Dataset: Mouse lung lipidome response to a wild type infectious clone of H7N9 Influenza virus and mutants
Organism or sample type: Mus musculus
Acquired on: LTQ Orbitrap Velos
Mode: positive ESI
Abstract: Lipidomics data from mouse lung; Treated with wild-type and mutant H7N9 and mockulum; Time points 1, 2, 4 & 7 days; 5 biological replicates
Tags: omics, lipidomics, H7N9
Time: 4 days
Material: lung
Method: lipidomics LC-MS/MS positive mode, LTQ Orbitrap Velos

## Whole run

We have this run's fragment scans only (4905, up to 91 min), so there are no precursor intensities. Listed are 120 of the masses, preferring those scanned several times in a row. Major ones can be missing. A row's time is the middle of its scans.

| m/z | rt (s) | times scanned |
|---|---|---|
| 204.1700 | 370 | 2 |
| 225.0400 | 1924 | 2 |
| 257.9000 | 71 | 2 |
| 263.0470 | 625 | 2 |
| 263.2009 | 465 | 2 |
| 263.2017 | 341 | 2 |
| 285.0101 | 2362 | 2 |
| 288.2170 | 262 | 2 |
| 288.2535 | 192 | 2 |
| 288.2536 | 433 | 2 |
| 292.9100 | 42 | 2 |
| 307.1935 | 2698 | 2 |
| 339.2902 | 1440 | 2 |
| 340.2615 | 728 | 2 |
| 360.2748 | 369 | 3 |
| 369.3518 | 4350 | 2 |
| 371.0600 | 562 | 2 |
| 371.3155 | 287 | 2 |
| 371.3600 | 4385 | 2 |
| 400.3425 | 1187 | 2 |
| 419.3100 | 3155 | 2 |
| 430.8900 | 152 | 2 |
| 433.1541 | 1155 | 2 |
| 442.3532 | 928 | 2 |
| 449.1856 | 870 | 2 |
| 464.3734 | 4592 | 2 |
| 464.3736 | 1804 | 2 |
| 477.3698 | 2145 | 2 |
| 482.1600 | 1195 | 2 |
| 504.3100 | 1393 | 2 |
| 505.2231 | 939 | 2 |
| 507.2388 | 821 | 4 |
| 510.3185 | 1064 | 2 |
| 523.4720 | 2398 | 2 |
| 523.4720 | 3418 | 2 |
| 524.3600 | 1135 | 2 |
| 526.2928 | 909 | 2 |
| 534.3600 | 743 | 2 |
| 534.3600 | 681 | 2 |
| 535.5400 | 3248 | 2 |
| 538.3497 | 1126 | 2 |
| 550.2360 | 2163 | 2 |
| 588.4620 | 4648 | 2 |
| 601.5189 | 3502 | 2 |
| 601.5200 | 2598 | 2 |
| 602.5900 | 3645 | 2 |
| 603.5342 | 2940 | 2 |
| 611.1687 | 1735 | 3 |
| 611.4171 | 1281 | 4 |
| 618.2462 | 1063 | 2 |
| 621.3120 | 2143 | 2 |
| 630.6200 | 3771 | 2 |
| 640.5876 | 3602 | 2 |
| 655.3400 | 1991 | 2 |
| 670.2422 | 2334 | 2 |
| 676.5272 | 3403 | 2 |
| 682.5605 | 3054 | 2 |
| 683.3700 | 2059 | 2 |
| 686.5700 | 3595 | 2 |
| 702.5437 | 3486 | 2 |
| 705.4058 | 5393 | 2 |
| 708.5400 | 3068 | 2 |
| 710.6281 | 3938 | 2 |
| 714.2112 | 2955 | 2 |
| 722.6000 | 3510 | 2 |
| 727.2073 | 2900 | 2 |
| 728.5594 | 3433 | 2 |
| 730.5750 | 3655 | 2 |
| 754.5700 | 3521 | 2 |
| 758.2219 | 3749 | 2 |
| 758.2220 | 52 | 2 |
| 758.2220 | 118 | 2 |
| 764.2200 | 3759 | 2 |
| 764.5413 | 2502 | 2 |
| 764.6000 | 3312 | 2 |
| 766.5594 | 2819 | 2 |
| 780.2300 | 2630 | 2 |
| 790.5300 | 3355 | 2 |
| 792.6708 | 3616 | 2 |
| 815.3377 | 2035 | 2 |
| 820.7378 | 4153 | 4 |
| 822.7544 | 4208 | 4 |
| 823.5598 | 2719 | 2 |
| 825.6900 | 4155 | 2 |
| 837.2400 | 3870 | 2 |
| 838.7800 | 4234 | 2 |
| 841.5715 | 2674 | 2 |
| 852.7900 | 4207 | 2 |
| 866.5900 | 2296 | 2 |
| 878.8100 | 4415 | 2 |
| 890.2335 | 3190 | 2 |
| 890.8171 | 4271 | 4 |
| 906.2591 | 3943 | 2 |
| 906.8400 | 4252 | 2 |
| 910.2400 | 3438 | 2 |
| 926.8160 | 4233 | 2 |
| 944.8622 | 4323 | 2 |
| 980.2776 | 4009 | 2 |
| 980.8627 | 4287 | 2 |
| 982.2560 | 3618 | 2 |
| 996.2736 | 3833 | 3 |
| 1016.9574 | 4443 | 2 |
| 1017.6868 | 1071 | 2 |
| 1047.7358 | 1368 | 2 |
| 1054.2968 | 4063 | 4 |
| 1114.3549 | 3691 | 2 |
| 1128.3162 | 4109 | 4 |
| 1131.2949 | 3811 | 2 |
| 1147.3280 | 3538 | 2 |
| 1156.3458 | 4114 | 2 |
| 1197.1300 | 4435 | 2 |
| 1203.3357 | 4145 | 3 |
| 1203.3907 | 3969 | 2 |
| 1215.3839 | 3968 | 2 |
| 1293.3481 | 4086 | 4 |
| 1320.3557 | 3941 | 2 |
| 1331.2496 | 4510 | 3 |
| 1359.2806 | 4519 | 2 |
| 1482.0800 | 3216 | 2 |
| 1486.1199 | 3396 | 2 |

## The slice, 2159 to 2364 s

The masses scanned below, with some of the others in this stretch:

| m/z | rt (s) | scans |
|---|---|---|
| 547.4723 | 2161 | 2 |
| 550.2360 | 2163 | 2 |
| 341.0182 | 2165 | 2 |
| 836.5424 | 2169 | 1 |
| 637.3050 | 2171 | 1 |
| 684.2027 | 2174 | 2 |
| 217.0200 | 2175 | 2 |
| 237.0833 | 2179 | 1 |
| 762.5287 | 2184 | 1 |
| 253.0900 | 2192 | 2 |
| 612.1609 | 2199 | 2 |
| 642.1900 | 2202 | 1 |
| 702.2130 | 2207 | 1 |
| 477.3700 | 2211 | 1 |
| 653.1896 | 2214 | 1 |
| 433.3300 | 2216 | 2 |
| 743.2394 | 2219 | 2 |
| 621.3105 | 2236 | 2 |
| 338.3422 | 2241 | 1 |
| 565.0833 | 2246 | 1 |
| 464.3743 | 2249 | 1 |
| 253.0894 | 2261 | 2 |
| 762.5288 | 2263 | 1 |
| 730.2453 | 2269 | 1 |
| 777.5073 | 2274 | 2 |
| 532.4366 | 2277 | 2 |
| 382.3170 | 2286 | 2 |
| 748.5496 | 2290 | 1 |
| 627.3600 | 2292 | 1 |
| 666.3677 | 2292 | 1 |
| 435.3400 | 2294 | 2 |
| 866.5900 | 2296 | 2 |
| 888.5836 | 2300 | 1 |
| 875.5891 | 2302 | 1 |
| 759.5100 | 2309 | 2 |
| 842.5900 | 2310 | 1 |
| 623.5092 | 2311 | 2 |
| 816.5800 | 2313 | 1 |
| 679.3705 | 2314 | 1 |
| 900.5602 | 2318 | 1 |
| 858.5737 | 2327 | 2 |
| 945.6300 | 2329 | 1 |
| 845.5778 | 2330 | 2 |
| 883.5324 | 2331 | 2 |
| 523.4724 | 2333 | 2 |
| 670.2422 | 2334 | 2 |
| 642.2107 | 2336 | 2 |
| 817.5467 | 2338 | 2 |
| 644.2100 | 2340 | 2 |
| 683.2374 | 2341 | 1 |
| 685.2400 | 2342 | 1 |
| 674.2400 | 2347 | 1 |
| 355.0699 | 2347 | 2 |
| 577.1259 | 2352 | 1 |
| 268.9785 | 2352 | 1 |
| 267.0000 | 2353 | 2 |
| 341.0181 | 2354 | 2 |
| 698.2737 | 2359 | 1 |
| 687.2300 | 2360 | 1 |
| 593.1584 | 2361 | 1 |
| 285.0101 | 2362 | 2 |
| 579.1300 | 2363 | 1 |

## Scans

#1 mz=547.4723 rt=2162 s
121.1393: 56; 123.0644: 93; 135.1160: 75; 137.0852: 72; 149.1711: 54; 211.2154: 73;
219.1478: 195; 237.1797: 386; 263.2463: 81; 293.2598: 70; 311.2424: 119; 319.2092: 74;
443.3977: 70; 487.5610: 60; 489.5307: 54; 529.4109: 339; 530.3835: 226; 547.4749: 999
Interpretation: Ion formula C35H63O4+; adduct and structure open. A better scan would help confirm this. Some main peaks are unassigned, so the spectrum may be mixed.

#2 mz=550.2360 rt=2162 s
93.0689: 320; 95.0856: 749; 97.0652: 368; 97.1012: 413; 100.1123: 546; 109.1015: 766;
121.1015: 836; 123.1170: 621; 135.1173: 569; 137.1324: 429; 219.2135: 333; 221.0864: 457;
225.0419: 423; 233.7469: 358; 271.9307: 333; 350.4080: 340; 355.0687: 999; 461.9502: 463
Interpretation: Reads as siloxane background ion. A better scan would help confirm this. (p = 0.93)

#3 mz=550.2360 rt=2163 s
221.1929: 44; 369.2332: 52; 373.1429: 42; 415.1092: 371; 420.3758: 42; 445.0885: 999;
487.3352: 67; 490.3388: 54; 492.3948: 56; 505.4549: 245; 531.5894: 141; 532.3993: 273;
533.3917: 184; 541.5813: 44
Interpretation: Reads as siloxane background ion. A better scan would help confirm this. (p = 0.93)

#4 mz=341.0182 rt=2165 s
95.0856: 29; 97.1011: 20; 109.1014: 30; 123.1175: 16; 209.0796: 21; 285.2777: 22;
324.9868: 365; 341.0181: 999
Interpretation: Tentative formulas, best first: C14H14ClN2O2S2+ 0.90. The first would be C14H13ClN2O2S2 as [M+H]+. Assuming C14H14ClN2O2S2+: peaks explained: 324.9868 C13H10ClN2O2S2+, 95.0856 C7H11+. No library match.

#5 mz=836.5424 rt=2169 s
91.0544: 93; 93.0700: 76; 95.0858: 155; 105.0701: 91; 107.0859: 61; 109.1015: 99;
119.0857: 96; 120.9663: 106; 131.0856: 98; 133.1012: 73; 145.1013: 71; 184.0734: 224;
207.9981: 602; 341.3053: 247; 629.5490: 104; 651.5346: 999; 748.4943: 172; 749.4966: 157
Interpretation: A weak lead: PS 40:6, C46H78NO10P, [M+H]+. (p = 0.68).
Peak formulas, by exact mass:
  m/z 748.4943 C42H71NO8P+
  m/z 629.5490 C41H73O4+
  m/z 341.3053 C21H41O3+
  m/z 184.0734 C5H15NO4P+
  m/z 145.1013 C11H13+
  m/z 133.1012 C10H13+
  m/z 131.0856 C10H11+
  m/z 119.0857 C9H11+
  m/z 109.1015 C8H13+
  m/z 107.0859 C8H11+
  m/z 105.0701 C8H9+
  m/z 95.0858 C7H11+
  m/z 93.0700 C7H9+
  m/z 91.0544 C7H7+

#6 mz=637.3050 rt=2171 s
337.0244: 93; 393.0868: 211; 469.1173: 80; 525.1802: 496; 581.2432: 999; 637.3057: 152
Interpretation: Losses from the precursor: C4H8 to 581.2432. Tentative formulas, best first: C27H50NaO15+ 0.68. The first would be C27H50O15 as [M+Na]+. Assuming C27H50NaO15+: assigned ions: 581.2432 C23H42NaO15+, 525.1802 C19H34NaO15+, 469.1173 C15H26NaO15+, 393.0868 C11H21O15+. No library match.

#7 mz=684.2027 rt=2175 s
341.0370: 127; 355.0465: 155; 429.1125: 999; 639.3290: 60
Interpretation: Reads as siloxane background ion. A better scan would help confirm this. (p = 0.93)

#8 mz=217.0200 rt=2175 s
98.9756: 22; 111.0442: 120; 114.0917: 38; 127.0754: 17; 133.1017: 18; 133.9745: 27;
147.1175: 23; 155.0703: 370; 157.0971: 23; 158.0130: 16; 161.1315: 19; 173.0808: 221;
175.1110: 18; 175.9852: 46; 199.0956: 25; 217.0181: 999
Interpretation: No formula scored well. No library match.

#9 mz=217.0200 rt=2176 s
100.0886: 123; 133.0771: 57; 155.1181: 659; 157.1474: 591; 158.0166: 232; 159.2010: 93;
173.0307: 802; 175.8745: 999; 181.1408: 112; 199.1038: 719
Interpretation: Losses from the precursor: CO2 to 173.0307. No formula scored well. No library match.

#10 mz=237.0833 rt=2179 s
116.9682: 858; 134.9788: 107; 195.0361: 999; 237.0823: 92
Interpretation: Reads as inorganic or metal-containing ion. (p = 0.93)

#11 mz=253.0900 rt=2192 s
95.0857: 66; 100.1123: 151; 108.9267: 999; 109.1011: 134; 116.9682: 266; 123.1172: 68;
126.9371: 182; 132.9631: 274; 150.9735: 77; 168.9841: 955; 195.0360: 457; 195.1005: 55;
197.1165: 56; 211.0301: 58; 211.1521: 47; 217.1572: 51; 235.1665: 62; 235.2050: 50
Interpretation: By mass alone: 123.1172 C9H15+, 109.1011 C8H13+, 95.0857 C7H11+. No formula scored well. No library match.

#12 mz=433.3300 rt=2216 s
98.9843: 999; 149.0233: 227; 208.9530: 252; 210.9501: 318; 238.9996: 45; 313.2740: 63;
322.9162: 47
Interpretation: Tentative composition C27H45O4+. Some main peaks are unassigned, so the spectrum may be mixed.

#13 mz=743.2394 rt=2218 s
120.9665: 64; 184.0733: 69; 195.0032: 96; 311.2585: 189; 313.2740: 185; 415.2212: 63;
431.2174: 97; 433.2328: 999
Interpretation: Tentative composition C33H43O19+. A better scan would help confirm this. Some main peaks are unassigned, so the spectrum may be mixed.

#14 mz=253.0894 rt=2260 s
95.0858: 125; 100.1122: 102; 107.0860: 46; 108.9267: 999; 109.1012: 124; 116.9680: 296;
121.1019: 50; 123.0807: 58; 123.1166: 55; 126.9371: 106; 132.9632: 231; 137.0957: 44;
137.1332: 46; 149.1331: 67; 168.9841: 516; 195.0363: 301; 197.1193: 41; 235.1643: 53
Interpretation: By mass alone: 149.1331 C11H17+, 123.1166 C9H15+, 123.0807 C8H11O+, 121.1019 C9H13+, 109.1012 C8H13+, 95.0858 C7H11+. No formula scored well. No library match.

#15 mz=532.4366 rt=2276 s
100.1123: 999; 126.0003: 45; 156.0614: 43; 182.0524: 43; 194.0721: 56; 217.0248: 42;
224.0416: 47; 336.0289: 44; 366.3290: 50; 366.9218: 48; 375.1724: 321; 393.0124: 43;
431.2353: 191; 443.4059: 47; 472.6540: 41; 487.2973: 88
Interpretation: Tentative composition C33H58NO4+. A better scan would help confirm this. (p = 0.78).
Peak formulas, by exact mass:
  m/z 100.1123 C6H14N+

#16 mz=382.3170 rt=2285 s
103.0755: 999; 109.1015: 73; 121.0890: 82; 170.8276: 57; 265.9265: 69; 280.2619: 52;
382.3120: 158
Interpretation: By mass alone: 109.1015 C8H13+, 103.0755 C5H11O2+. No formula scored well. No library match.

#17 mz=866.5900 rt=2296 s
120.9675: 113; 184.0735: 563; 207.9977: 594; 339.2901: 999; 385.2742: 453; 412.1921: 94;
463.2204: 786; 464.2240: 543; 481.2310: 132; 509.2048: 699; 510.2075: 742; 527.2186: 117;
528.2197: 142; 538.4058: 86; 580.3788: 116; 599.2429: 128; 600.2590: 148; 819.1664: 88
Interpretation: A weak lead: PS 42:5, C48H84NO10P, [M+H]+. (p = 0.65).
Peak formulas, by exact mass:
  m/z 580.3788 C32H55NO6P+
  m/z 412.1921 C27H26NO3+
  m/z 385.2742 C25H37O3+
  m/z 339.2901 C21H39O3+
  m/z 184.0735 C5H15NO4P+

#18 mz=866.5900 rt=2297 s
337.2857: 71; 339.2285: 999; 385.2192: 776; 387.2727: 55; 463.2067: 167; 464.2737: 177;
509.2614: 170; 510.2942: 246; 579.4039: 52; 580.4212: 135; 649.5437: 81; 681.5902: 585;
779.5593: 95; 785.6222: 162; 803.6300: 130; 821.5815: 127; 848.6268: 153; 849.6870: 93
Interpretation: A weak lead: PS 42:5, C48H84NO10P, [M+H]+. (p = 0.66).
Peak formulas, by exact mass:
  m/z 779.5593 C45H80O8P+
  m/z 580.4212 C33H58NO7+
  m/z 579.4039 C30H60O8P+
  m/z 339.2285 C16H36O5P+
  m/z 337.2857 C18H42O3P+

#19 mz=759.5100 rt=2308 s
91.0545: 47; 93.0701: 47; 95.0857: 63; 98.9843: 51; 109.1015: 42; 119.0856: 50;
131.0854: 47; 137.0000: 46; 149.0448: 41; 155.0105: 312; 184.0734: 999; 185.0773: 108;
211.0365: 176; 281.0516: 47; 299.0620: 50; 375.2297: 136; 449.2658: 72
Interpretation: By mass alone: 119.0856 C9H11+, 95.0857 C7H11+. No formula scored well. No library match.

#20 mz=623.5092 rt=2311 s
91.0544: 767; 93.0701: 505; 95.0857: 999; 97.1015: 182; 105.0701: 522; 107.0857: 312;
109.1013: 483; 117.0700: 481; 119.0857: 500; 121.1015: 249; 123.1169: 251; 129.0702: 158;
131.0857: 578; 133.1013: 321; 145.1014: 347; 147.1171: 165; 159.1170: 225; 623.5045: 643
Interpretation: By mass alone: 159.1170 C12H15+, 147.1171 C11H15+, 145.1014 C11H13+, 133.1013 C10H13+, 131.0857 C10H11+, 129.0702 C10H9+, 123.1169 C9H15+, 121.1015 C9H13+, 119.0857 C9H11+, 117.0700 C9H9+, 109.1013 C8H13+, 107.0857 C8H11+, 105.0701 C8H9+, 97.1015 C7H13+, 95.0857 C7H11+, 93.0701 C7H9+, 91.0544 C7H7+. Often a marker: 91.0544 (benzyl or tropylium); isomers are possible. Tentative formulas, best first: C34H71O9+ 0.38. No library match.

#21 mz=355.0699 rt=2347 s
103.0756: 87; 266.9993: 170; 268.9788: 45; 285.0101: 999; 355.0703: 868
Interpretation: Reads as siloxane background ion. (p = 0.95)

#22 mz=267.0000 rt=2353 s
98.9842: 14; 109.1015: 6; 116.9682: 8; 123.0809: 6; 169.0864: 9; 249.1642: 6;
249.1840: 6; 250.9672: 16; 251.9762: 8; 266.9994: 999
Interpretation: Reads as inorganic or metal-containing ion. A better scan would help confirm this. (p = 0.78)

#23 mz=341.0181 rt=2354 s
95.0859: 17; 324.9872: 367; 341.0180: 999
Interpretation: Tentative formulas, best first: C10H15O9P2+ 0.47; C14H14ClN2O2S2+ 0.43. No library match.

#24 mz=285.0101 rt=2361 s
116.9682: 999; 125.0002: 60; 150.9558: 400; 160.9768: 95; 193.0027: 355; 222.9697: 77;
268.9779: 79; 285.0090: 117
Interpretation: Reads as inorganic or metal-containing ion. (p = 0.80)

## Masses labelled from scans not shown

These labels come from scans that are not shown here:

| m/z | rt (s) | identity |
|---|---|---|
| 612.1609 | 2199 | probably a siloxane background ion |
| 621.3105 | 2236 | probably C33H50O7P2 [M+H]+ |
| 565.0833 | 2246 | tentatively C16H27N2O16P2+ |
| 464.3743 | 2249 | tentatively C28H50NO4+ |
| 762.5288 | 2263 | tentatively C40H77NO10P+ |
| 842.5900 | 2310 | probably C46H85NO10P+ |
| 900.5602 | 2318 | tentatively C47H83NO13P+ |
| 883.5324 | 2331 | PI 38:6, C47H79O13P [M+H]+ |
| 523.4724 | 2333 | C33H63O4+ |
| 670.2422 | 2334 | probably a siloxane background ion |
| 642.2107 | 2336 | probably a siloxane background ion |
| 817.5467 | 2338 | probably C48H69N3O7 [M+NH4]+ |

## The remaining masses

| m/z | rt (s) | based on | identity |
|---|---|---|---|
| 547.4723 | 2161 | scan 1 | probably C35H63O4+ (the spectrum may be mixed) |
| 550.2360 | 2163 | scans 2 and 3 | probably a siloxane background ion |
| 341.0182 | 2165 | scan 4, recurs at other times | unassigned (perhaps background, or a peak's tail) |
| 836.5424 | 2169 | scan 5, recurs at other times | tentatively PS 40:6, C46H78NO10P [M+H]+ (perhaps background, or a peak's tail) |
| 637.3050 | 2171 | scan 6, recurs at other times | unassigned (perhaps background, or a peak's tail) |
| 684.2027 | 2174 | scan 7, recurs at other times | probably a siloxane background ion (perhaps background, or a peak's tail) |
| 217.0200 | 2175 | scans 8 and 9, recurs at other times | unassigned (perhaps background, or a peak's tail) |
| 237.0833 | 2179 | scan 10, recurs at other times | probably an inorganic or metal-containing ion (perhaps background, or a peak's tail) |
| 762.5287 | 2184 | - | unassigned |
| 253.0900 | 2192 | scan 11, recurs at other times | unassigned (perhaps background, or a peak's tail) |
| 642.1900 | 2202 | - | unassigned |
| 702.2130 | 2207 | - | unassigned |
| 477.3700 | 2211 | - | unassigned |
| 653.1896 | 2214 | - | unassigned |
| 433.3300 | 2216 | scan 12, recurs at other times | tentatively C27H45O4+ (the spectrum may be mixed) (perhaps background, or a peak's tail) |
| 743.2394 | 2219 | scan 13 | tentatively C33H43O19+ (the spectrum may be mixed) |
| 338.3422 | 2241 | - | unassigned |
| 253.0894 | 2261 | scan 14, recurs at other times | unassigned (perhaps background, or a peak's tail) |
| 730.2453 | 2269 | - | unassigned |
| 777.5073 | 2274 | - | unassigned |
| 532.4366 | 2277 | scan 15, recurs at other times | tentatively C33H58NO4+ (perhaps background, or a peak's tail) |
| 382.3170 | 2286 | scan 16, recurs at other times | unassigned (perhaps background, or a peak's tail) |
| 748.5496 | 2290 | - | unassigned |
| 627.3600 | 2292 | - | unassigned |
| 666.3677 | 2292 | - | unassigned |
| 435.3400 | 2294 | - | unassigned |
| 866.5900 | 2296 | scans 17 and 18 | tentatively PS 42:5, C48H84NO10P [M+H]+ |
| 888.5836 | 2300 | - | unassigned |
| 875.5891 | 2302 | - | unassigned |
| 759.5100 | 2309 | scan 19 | unassigned |
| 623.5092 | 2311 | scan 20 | unassigned |
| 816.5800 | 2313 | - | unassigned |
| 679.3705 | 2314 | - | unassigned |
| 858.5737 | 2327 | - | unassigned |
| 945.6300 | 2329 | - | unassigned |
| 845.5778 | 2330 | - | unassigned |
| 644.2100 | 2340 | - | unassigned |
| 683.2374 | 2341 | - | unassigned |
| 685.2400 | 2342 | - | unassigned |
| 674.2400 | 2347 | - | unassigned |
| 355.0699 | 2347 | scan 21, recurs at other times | probably a siloxane background ion (perhaps background, or a peak's tail) |
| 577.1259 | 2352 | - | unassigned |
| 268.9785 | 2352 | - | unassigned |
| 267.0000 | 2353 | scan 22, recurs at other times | probably an inorganic or metal-containing ion (perhaps background, or a peak's tail) |
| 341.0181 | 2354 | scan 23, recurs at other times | unassigned (perhaps background, or a peak's tail) |
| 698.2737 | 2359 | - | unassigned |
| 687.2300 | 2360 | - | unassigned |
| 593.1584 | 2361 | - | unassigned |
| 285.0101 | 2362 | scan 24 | probably an inorganic or metal-containing ion |
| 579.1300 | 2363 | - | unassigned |